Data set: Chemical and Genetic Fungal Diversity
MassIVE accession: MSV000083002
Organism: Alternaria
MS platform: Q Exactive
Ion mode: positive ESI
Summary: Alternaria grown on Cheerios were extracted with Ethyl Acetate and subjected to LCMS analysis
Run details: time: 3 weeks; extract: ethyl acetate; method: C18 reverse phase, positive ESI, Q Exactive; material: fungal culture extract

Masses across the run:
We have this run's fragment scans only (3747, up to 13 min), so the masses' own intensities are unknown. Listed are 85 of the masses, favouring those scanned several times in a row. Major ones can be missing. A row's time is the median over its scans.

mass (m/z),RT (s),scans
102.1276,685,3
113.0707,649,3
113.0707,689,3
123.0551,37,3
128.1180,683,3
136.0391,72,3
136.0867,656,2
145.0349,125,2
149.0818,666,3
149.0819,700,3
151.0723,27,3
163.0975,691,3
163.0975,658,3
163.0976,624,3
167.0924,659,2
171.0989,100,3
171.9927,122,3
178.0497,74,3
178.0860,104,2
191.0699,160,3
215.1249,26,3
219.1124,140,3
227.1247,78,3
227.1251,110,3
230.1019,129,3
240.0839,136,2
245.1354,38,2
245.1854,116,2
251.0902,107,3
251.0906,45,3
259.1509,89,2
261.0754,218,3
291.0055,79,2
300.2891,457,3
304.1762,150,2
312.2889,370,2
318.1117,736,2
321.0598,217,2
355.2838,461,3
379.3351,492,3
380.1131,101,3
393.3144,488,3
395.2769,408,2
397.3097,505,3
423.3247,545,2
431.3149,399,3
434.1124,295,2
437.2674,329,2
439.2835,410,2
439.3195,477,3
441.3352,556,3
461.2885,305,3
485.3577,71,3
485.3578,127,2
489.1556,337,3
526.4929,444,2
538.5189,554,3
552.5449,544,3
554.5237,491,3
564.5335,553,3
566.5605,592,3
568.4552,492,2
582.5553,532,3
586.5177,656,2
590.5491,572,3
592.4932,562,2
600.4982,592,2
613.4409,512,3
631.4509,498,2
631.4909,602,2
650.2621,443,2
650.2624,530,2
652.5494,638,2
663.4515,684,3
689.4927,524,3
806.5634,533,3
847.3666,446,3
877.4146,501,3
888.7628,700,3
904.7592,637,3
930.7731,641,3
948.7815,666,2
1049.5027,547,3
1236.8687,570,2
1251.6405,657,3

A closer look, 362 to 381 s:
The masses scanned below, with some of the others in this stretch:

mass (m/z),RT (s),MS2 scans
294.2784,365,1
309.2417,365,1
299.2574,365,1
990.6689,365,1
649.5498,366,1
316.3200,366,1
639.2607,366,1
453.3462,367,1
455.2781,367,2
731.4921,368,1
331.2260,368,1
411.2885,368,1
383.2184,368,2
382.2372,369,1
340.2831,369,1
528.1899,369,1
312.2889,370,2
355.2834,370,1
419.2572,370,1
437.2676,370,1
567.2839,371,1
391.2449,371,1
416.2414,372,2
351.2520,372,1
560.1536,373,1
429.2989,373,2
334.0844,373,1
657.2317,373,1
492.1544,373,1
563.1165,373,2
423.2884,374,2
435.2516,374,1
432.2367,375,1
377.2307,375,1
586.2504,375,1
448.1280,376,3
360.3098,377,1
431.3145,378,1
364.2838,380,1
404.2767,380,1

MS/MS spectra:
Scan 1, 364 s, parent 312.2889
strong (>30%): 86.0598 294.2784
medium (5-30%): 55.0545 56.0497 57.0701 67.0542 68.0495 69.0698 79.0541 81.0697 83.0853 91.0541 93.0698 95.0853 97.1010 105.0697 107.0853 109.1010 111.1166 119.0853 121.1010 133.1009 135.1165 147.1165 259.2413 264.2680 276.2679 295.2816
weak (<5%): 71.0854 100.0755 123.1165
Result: The ion is C19H38NO2+.
Assigned peaks: m/z 55.0545 C4H7+; m/z 56.0497 C3H6N+; m/z 57.0701 C4H9+; m/z 67.0542 C5H7+; m/z 68.0495 C4H6N+; m/z 69.0698 C5H9+; m/z 71.0854 C5H11+; m/z 79.0541 C6H7+; m/z 81.0697 C6H9+; m/z 83.0853 C6H11+; m/z 86.0598 C4H8NO+; m/z 91.0541 C7H7+; m/z 93.0698 C7H9+; m/z 95.0853 C7H11+; m/z 97.1010 C7H13+; m/z 100.0755 C5H10NO+; m/z 105.0697 C8H9+; m/z 107.0853 C8H11+; m/z 109.1010 C8H13+; m/z 111.1166 C8H15+; m/z 119.0853 C9H11+; m/z 123.1165 C9H15+; m/z 133.1009 C10H13+; m/z 135.1165 C10H15+; m/z 147.1165 C11H15+; m/z 259.2413 C19H31+ (loss of 2 H2O + NH3); m/z 264.2680 C18H34N+ (loss of CH4O2); m/z 276.2679 C19H34N+ (loss of 2 H2O); m/z 294.2784 C19H36NO+ (loss of H2O)

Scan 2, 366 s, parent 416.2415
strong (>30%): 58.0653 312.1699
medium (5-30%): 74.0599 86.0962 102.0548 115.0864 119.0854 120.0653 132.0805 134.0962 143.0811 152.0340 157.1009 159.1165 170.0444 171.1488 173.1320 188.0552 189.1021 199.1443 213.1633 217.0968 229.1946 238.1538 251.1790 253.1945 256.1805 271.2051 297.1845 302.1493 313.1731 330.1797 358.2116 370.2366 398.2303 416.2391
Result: Likely formula C24H33NO5 ([M+H]+, ion C24H34NO5+). This scan alone may not settle the call.
Assigned peaks: m/z 58.0653 C3H8N+; m/z 74.0599 C3H8NO+; m/z 86.0962 C5H12N+; m/z 102.0548 C4H8NO2+; m/z 119.0854 C9H11+; m/z 120.0653 C4H10NO3+; m/z 132.0805 C9H10N+; m/z 134.0962 C9H12N+; m/z 152.0340 C7H6NO3+; m/z 157.1009 C12H13+; m/z 159.1165 C12H15+; m/z 170.0444 C7H8NO4+; m/z 173.1320 C13H17+; m/z 188.0552 C7H10NO5+; m/z 213.1633 C16H21+; m/z 229.1946 C17H25+; m/z 251.1790 C19H23+; m/z 253.1945 C19H25+; m/z 271.2051 C19H27O+; m/z 297.1845 C20H25O2+; m/z 370.2366 C23H32NO3+ (loss of CH2O2); m/z 416.2391 C24H34NO5+ precursor

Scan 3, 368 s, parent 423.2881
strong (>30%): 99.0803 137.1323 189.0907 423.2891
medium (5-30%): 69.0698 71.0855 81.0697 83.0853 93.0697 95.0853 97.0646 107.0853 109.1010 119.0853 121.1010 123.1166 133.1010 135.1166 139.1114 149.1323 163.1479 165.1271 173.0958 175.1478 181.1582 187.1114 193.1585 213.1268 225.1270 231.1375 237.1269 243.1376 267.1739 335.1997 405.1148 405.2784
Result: Ion formula probably C28H39O3+.
Assigned peaks: m/z 69.0698 C5H9+; m/z 71.0855 C5H11+; m/z 81.0697 C6H9+; m/z 83.0853 C6H11+; m/z 93.0697 C7H9+; m/z 95.0853 C7H11+; m/z 97.0646 C6H9O+; m/z 99.0803 C6H11O+; m/z 107.0853 C8H11+; m/z 109.1010 C8H13+; m/z 119.0853 C9H11+; m/z 123.1166 C9H15+; m/z 133.1010 C10H13+; m/z 135.1166 C10H15+; m/z 137.1323 C10H17+; m/z 139.1114 C9H15O+; m/z 149.1323 C11H17+; m/z 163.1479 C12H19+; m/z 165.1271 C11H17O+; m/z 173.0958 C12H13O+; m/z 175.1478 C13H19+; m/z 181.1582 C12H21O+; m/z 187.1114 C13H15O+; m/z 189.0907 C12H13O2+; m/z 193.1585 C13H21O+; m/z 213.1268 C15H17O+; m/z 225.1270 C16H17O+; m/z 231.1375 C15H19O2+; m/z 237.1269 C17H17O+; m/z 243.1376 C16H19O2+; m/z 267.1739 C19H23O+; m/z 335.1997 C23H27O2+ (loss of C5H12O); m/z 405.2784 C28H37O2+ (loss of H2O); m/z 423.2891 C28H39O3+ precursor

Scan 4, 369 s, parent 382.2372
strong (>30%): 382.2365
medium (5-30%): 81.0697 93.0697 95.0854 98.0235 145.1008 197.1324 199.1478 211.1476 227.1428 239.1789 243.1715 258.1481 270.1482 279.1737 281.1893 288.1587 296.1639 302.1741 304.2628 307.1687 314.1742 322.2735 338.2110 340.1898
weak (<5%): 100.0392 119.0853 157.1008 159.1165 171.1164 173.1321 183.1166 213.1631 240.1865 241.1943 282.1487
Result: The ion is C24H32NO3+.
Assigned peaks: m/z 81.0697 C6H9+; m/z 93.0697 C7H9+; m/z 95.0854 C7H11+; m/z 98.0235 C4H4NO2+; m/z 100.0392 C4H6NO2+; m/z 119.0853 C9H11+; m/z 145.1008 C11H13+; m/z 157.1008 C12H13+; m/z 159.1165 C12H15+; m/z 171.1164 C13H15+; m/z 173.1321 C13H17+; m/z 183.1166 C14H15+; m/z 197.1324 C15H17+; m/z 199.1478 C15H19+; m/z 211.1476 C16H19+; m/z 213.1631 C16H21+; m/z 227.1428 C16H19O+; m/z 239.1789 C18H23+; m/z 240.1865 C18H24+•; m/z 241.1943 C18H25+; m/z 258.1481 C16H20NO2+; m/z 270.1482 C17H20NO2+; m/z 279.1737 C20H23O+; m/z 281.1893 C20H25O+; m/z 282.1487 C18H20NO2+; m/z 288.1587 C17H22NO3+ (loss of C7H10); m/z 296.1639 C19H22NO2+ (loss of C5H10O); m/z 302.1741 C18H24NO3+ (loss of C6H8); m/z 307.1687 C21H23O2+ (loss of C3H9NO); m/z 314.1742 C19H24NO3+ (loss of C5H8); m/z 338.2110 C22H28NO2+ (loss of C2H4O); m/z 340.1898 C21H26NO3+ (loss of C3H6); m/z 382.2365 C24H32NO3+ precursor

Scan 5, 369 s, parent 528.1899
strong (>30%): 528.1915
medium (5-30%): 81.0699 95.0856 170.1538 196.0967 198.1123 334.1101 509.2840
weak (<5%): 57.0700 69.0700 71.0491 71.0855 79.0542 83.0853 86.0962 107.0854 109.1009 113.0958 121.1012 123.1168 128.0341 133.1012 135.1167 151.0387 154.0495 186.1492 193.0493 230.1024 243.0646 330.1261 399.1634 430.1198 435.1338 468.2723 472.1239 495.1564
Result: Tentatively Adavivint, CC(C)CC(=O)Nc1cncc(-c2ccc3[nH]nc(-c4nc5c(-c6cccc(F)c6)cncc5[nH]4)c3c2)c1 (C29H24FN7O, [M+Na]+). This scan alone may not settle the call.
Candidates for C29H24FN7O [M+Na]+, with the chance of each: Adavivint, CC(C)CC(=O)Nc1cncc(-c2ccc3[nH]nc(-c4nc5c(-c6cccc(F)c6)cncc5[nH]4)c3c2)c1 0.57; other 0.43
Assigned peaks: m/z 57.0700 C4H9+; m/z 69.0700 C5H9+; m/z 71.0491 C4H7O+; m/z 71.0855 C5H11+; m/z 81.0699 C6H9+; m/z 83.0853 C6H11+; m/z 86.0962 C5H12N+; m/z 95.0856 C7H11+; m/z 107.0854 C8H11+; m/z 109.1009 C8H13+; m/z 113.0958 C7H13O+; m/z 123.1168 C9H15+; m/z 151.0387 C4H5FN4Na+; m/z 193.0493 C6H7FN4NaO+; m/z 196.0967 C6H12FN5Na+; m/z 230.1024 C11H12N5O+; m/z 334.1101 C18H13FN5O+; m/z 430.1198 C25H13FN7+; m/z 435.1338 C23H17FN6NaO+ (loss of C6H7N); m/z 528.1915 C29H24FN7NaO+ precursor

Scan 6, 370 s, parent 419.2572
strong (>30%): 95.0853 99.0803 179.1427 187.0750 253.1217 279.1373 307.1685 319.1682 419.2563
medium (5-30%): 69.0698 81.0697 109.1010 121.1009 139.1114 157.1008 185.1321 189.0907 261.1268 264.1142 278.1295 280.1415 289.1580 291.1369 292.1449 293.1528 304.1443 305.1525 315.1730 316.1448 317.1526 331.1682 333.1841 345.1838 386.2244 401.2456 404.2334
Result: Ion formula probably C28H35O3+.
Assigned peaks: m/z 69.0698 C5H9+; m/z 81.0697 C6H9+; m/z 95.0853 C7H11+; m/z 99.0803 C6H11O+; m/z 109.1010 C8H13+; m/z 139.1114 C9H15O+; m/z 157.1008 C12H13+; m/z 179.1427 C12H19O+; m/z 185.1321 C14H17+; m/z 187.0750 C12H11O2+; m/z 189.0907 C12H13O2+; m/z 253.1217 C17H17O2+; m/z 261.1268 C19H17O+; m/z 264.1142 C18H16O2+•; m/z 278.1295 C19H18O2+•; m/z 279.1373 C19H19O2+; m/z 289.1580 C21H21O+; m/z 291.1369 C20H19O2+; m/z 292.1449 C20H20O2+•; m/z 293.1528 C20H21O2+; m/z 304.1443 C21H20O2+•; m/z 305.1525 C21H21O2+; m/z 307.1685 C21H23O2+; m/z 315.1730 C23H23O+; m/z 316.1448 C22H20O2+•; m/z 317.1526 C22H21O2+; m/z 319.1682 C22H23O2+; m/z 331.1682 C23H23O2+ (loss of C5H12O); m/z 333.1841 C23H25O2+ (loss of C5H10O); m/z 345.1838 C24H25O2+ (loss of C4H10O); m/z 386.2244 C27H30O2+•; m/z 401.2456 C28H33O2+ (loss of H2O); m/z 404.2334 C27H32O3+•; m/z 419.2563 C28H35O3+ precursor

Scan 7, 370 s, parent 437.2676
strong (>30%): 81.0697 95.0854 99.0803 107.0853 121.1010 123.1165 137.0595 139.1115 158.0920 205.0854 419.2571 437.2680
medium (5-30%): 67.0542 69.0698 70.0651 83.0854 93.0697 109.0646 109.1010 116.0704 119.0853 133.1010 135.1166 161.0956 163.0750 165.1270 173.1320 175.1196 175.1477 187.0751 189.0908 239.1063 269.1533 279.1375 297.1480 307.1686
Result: Mass differences fit H2O to 419.2571. Low-mass fragments fit 173.1320 C13H17+, 165.1270 C11H17O+, 158.0920 C6H12N3O2+, 139.1115 C9H15O+, 137.0595 C8H9O2+, 135.1166 C10H15+, 133.1010 C10H13+, 123.1165 C9H15+, 119.0853 C9H11+, 116.0704 C5H10NO2+, 109.1010 C8H13+, 109.0646 C7H9O+, 107.0853 C8H11+, 99.0803 C6H11O+, 95.0854 C7H11+, 93.0697 C7H9+, 83.0854 C6H11+, 81.0697 C6H9+, 70.0651 C4H8N+, 69.0698 C5H9+, 67.0542 C5H7+. Possible markers: 70.0651 (proline immonium). Formula: undetermined. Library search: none.

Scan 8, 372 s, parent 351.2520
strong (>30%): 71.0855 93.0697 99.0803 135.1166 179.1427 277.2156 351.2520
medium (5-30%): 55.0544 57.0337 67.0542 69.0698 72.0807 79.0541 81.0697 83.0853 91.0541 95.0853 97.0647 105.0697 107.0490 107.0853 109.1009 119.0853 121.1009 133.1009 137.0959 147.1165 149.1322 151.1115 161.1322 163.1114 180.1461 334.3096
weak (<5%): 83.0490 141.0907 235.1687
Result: The ion is C21H35O4+.
Assigned peaks: m/z 55.0544 C4H7+; m/z 57.0337 C3H5O+; m/z 67.0542 C5H7+; m/z 69.0698 C5H9+; m/z 71.0855 C5H11+; m/z 79.0541 C6H7+; m/z 81.0697 C6H9+; m/z 83.0490 C5H7O+; m/z 83.0853 C6H11+; m/z 91.0541 C7H7+; m/z 93.0697 C7H9+; m/z 95.0853 C7H11+; m/z 97.0647 C6H9O+; m/z 99.0803 C6H11O+; m/z 105.0697 C8H9+; m/z 107.0490 C7H7O+; m/z 107.0853 C8H11+; m/z 109.1009 C8H13+; m/z 119.0853 C9H11+; m/z 133.1009 C10H13+; m/z 135.1166 C10H15+; m/z 137.0959 C9H13O+; m/z 141.0907 C8H13O2+; m/z 147.1165 C11H15+; m/z 149.1322 C11H17+; m/z 151.1115 C10H15O+; m/z 161.1322 C12H17+; m/z 163.1114 C11H15O+; m/z 179.1427 C12H19O+; m/z 235.1687 C15H23O2+; m/z 277.2156 C18H29O2+ (loss of C3H6O2); m/z 351.2520 C21H35O4+ precursor

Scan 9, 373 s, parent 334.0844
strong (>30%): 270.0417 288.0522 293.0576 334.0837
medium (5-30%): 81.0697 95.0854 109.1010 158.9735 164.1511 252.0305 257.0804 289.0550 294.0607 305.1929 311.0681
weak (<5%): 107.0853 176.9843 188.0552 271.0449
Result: Low-mass fragments fit 109.1010 C8H13+, 95.0854 C7H11+, 81.0697 C6H9+. Formula: undetermined. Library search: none.

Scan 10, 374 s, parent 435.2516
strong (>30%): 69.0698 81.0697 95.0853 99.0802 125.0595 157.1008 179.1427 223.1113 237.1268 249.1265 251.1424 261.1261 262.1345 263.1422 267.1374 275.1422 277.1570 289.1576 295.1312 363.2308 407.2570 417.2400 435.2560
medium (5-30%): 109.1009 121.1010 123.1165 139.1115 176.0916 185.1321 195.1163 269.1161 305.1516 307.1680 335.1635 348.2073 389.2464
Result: Mass differences fit CO to 407.2570, CH2O2 to 389.2464. Low-mass fragments fit 157.1008 C12H13+, 139.1115 C9H15O+, 125.0595 C7H9O2+, 123.1165 C9H15+, 109.1009 C8H13+, 99.0802 C6H11O+, 95.0853 C7H11+, 81.0697 C6H9+, 69.0698 C5H9+. Ranked ion formulas (unconfirmed): C20H39N2O6S+ 0.17. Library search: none.

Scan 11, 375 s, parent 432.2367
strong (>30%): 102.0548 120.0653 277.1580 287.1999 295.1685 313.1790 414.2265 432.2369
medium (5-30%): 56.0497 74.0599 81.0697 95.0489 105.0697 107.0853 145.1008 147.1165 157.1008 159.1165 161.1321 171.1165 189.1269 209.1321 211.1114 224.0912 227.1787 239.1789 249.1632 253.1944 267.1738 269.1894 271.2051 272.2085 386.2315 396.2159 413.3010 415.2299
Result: The ion is C24H34NO6+.
Assigned peaks: m/z 56.0497 C3H6N+; m/z 74.0599 C3H8NO+; m/z 81.0697 C6H9+; m/z 95.0489 C6H7O+; m/z 102.0548 C4H8NO2+; m/z 105.0697 C8H9+; m/z 107.0853 C8H11+; m/z 120.0653 C4H10NO3+; m/z 145.1008 C11H13+; m/z 147.1165 C11H15+; m/z 157.1008 C12H13+; m/z 159.1165 C12H15+; m/z 161.1321 C12H17+; m/z 171.1165 C13H15+; m/z 189.1269 C13H17O+; m/z 209.1321 C16H17+; m/z 211.1114 C15H15O+; m/z 224.0912 C11H14NO4+; m/z 227.1787 C17H23+; m/z 239.1789 C18H23+; m/z 249.1632 C19H21+; m/z 253.1944 C19H25+; m/z 267.1738 C19H23O+; m/z 269.1894 C19H25O+; m/z 271.2051 C19H27O+; m/z 287.1999 C19H27O2+; m/z 295.1685 C20H23O2+; m/z 313.1790 C20H25O3+; m/z 386.2315 C23H32NO4+ (loss of CH2O2); m/z 396.2159 C24H30NO4+ (loss of 2 H2O); m/z 414.2265 C24H32NO5+ (loss of H2O); m/z 432.2369 C24H34NO6+ precursor

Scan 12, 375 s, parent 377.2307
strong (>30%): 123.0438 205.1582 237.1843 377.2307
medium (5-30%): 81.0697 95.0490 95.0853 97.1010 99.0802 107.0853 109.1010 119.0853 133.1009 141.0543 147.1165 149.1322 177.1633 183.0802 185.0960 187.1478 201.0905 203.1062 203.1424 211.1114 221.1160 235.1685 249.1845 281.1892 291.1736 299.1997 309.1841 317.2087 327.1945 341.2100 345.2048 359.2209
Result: The ion is C22H33O5+.
Assigned peaks: m/z 81.0697 C6H9+; m/z 95.0490 C6H7O+; m/z 95.0853 C7H11+; m/z 97.1010 C7H13+; m/z 99.0802 C6H11O+; m/z 107.0853 C8H11+; m/z 109.1010 C8H13+; m/z 119.0853 C9H11+; m/z 123.0438 C7H7O2+; m/z 133.1009 C10H13+; m/z 141.0543 C7H9O3+; m/z 147.1165 C11H15+; m/z 149.1322 C11H17+; m/z 177.1633 C13H21+; m/z 183.0802 C13H11O+; m/z 185.0960 C13H13O+; m/z 187.1478 C14H19+; m/z 201.0905 C13H13O2+; m/z 203.1062 C13H15O2+; m/z 203.1424 C14H19O+; m/z 205.1582 C14H21O+; m/z 221.1160 C13H17O3+; m/z 235.1685 C15H23O2+; m/z 237.1843 C15H25O2+; m/z 249.1845 C16H25O2+; m/z 281.1892 C20H25O+; m/z 291.1736 C21H23O+; m/z 299.1997 C20H27O2+ (loss of C2H6O3); m/z 309.1841 C21H25O2+; m/z 327.1945 C21H27O3+; m/z 341.2100 C22H29O3+ (loss of 2 H2O); m/z 345.2048 C21H29O4+ (loss of CH4O); m/z 359.2209 C22H31O4+ (loss of H2O); m/z 377.2307 C22H33O5+ precursor

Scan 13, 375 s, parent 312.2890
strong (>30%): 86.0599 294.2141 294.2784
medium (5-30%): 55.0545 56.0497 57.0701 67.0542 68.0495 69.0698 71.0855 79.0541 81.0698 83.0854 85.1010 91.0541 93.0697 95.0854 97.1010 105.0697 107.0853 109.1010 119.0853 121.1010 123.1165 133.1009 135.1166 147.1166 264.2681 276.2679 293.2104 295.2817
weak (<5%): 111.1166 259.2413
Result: A weak lead: SPB 19:2;O2, C19H37NO2, [M+H]+.
Assigned peaks: m/z 55.0545 C4H7+; m/z 56.0497 C3H6N+; m/z 57.0701 C4H9+; m/z 67.0542 C5H7+; m/z 68.0495 C4H6N+; m/z 69.0698 C5H9+; m/z 71.0855 C5H11+; m/z 79.0541 C6H7+; m/z 81.0698 C6H9+; m/z 83.0854 C6H11+; m/z 85.1010 C6H13+; m/z 86.0599 C4H8NO+; m/z 91.0541 C7H7+; m/z 93.0697 C7H9+; m/z 95.0854 C7H11+; m/z 97.1010 C7H13+; m/z 105.0697 C8H9+; m/z 107.0853 C8H11+; m/z 109.1010 C8H13+; m/z 111.1166 C8H15+; m/z 119.0853 C9H11+; m/z 123.1165 C9H15+; m/z 133.1009 C10H13+; m/z 135.1166 C10H15+; m/z 147.1166 C11H15+; m/z 259.2413 C19H31+ (loss of 2 H2O + NH3); m/z 264.2681 C18H34N+ (loss of CH4O2); m/z 276.2679 C19H34N+ (loss of 2 H2O); m/z 294.2784 C19H36NO+ (loss of H2O)

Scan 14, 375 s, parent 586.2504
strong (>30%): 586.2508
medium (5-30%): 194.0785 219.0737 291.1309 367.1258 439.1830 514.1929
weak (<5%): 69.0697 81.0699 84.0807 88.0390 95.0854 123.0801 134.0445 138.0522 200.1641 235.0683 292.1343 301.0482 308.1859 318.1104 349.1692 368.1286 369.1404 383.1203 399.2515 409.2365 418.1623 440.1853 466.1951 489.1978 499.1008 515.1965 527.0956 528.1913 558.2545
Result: Likely formula C31H37N3O7 ([M+Na]+, ion C31H37N3NaO7+). Class: Peptidomimetics.
Candidates for C31H37N3O7 [M+Na]+, with the chance of each: CC1NC(=O)C(C(C)C)OC(=O)C(Cc2ccccc2)NC(=O)C(Cc2ccccc2)OC(=O)C2CCCN2C1=O (in silico) 0.14; other 0.86
Assigned peaks: m/z 69.0697 C5H9+; m/z 81.0699 C6H9+; m/z 84.0807 C5H10N+; m/z 88.0390 C3H6NO2+; m/z 95.0854 C7H11+; m/z 123.0801 C8H11O+; m/z 134.0445 C4H8NO4+; m/z 138.0522 C5H9NNaO2+; m/z 194.0785 C8H13NNaO3+; m/z 200.1641 C11H22NO2+; m/z 219.0737 C9H12N2NaO3+; m/z 235.0683 C9H12N2NaO4+; m/z 291.1309 C13H20N2NaO4+; m/z 308.1859 C17H26NO4+; m/z 318.1104 C18H17NNaO3+; m/z 349.1692 C25H21N2+; m/z 367.1258 C18H20N2NaO5+; m/z 369.1404 C18H22N2NaO5+; m/z 383.1203 C18H20N2NaO6+; m/z 399.2515 C25H35O4+; m/z 409.2365 C26H33O4+; m/z 418.1623 C23H25NNaO5+; m/z 439.1830 C22H28N2NaO6+; m/z 489.1978 C26H30N2NaO6+ (loss of C5H7NO); m/z 514.1929 C27H29N3NaO6+ (loss of C4H8O); m/z 558.2545 C30H37N3NaO6+ (loss of CO); m/z 586.2508 C31H37N3NaO7+ precursor

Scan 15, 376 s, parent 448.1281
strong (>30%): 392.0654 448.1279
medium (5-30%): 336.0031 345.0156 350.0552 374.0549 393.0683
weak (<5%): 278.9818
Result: Likely metal adduct ion.

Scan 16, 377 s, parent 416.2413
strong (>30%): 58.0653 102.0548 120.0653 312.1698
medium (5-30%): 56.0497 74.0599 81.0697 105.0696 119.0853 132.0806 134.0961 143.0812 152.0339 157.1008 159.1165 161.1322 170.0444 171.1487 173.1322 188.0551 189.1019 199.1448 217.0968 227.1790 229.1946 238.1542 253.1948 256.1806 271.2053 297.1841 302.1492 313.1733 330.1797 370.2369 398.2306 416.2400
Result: Likely formula C24H33NO5 ([M+H]+, ion C24H34NO5+). This scan alone may not settle the call.
Assigned peaks: m/z 56.0497 C3H6N+; m/z 58.0653 C3H8N+; m/z 74.0599 C3H8NO+; m/z 81.0697 C6H9+; m/z 102.0548 C4H8NO2+; m/z 105.0696 C8H9+; m/z 119.0853 C9H11+; m/z 120.0653 C4H10NO3+; m/z 132.0806 C9H10N+; m/z 134.0961 C9H12N+; m/z 152.0339 C7H6NO3+; m/z 157.1008 C12H13+; m/z 159.1165 C12H15+; m/z 161.1322 C12H17+; m/z 170.0444 C7H8NO4+; m/z 173.1322 C13H17+; m/z 188.0551 C7H10NO5+; m/z 227.1790 C17H23+; m/z 229.1946 C17H25+; m/z 253.1948 C19H25+; m/z 271.2053 C19H27O+; m/z 297.1841 C20H25O2+; m/z 370.2369 C23H32NO3+ (loss of CH2O2); m/z 398.2306 C24H32NO4+ (loss of H2O); m/z 416.2400 C24H34NO5+ precursor

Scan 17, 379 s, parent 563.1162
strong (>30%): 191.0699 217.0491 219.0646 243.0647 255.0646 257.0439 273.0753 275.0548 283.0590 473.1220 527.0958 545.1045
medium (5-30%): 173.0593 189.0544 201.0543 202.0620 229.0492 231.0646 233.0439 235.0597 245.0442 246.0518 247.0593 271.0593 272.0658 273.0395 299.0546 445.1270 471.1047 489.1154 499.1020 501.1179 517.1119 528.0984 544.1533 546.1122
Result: Likely formula C29H22O12 ([M+H]+, ion C29H23O12+).
Assigned peaks: m/z 173.0593 C11H9O2+; m/z 189.0544 C11H9O3+; m/z 191.0699 C11H11O3+; m/z 201.0543 C12H9O3+; m/z 202.0620 C12H10O3+•; m/z 217.0491 C12H9O4+; m/z 219.0646 C12H11O4+; m/z 229.0492 C13H9O4+; m/z 231.0646 C13H11O4+; m/z 233.0439 C12H9O5+; m/z 235.0597 C12H11O5+; m/z 243.0647 C14H11O4+; m/z 245.0442 C13H9O5+; m/z 246.0518 C13H10O5+•; m/z 247.0593 C13H11O5+; m/z 255.0646 C15H11O4+; m/z 257.0439 C14H9O5+; m/z 271.0593 C15H11O5+; m/z 273.0395 C14H9O6+; m/z 273.0753 C15H13O5+; m/z 275.0548 C14H11O6+; m/z 283.0590 C16H11O5+; m/z 299.0546 C16H11O6+; m/z 445.1270 C26H21O7+; m/z 473.1220 C27H21O8+ (loss of C2H2O4); m/z 499.1020 C28H19O9+ (loss of CH2O2 + H2O); m/z 501.1179 C28H21O9+ (loss of CH2O3); m/z 517.1119 C28H21O10+ (loss of CH2O2); m/z 527.0958 C29H19O10+ (loss of 2 H2O)

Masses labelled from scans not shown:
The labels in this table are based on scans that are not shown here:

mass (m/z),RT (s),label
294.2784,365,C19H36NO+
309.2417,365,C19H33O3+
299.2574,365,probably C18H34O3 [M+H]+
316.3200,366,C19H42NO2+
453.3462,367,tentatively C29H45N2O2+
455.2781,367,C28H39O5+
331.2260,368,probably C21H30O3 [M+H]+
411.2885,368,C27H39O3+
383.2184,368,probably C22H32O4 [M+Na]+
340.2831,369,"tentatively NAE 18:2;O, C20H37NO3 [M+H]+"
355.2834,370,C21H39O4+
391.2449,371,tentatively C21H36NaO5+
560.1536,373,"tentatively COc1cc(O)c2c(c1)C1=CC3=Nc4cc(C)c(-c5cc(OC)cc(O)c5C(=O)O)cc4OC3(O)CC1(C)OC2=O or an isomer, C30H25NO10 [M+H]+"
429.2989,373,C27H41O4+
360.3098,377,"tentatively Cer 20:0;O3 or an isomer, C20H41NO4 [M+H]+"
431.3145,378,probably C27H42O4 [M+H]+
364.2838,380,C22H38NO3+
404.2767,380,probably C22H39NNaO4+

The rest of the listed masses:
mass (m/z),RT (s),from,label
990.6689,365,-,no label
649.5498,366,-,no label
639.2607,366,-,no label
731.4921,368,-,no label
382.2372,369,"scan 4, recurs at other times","C24H32NO3+ (perhaps background, or a peak's tail)"
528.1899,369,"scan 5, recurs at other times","tentatively Adavivint, C29H24FN7O [M+Na]+ (perhaps background, or a peak's tail)"
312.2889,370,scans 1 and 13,"tentatively SPB 19:2;O2, C19H37NO2 [M+H]+"
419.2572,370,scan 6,tentatively C28H35O3+
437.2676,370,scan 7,no label
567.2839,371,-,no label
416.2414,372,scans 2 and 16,probably C24H33NO5 [M+H]+
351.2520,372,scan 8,C21H35O4+
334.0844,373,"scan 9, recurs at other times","no label (perhaps background, or a peak's tail)"
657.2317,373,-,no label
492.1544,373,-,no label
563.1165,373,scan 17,probably C29H22O12 [M+H]+
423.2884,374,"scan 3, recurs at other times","tentatively C28H39O3+ (perhaps background, or a peak's tail)"
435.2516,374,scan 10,no label
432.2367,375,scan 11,C24H34NO6+
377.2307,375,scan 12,C22H33O5+
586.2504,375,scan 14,probably C31H37N3O7 [M+Na]+
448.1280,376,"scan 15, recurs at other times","probably a metal adduct ion (perhaps background, or a peak's tail)"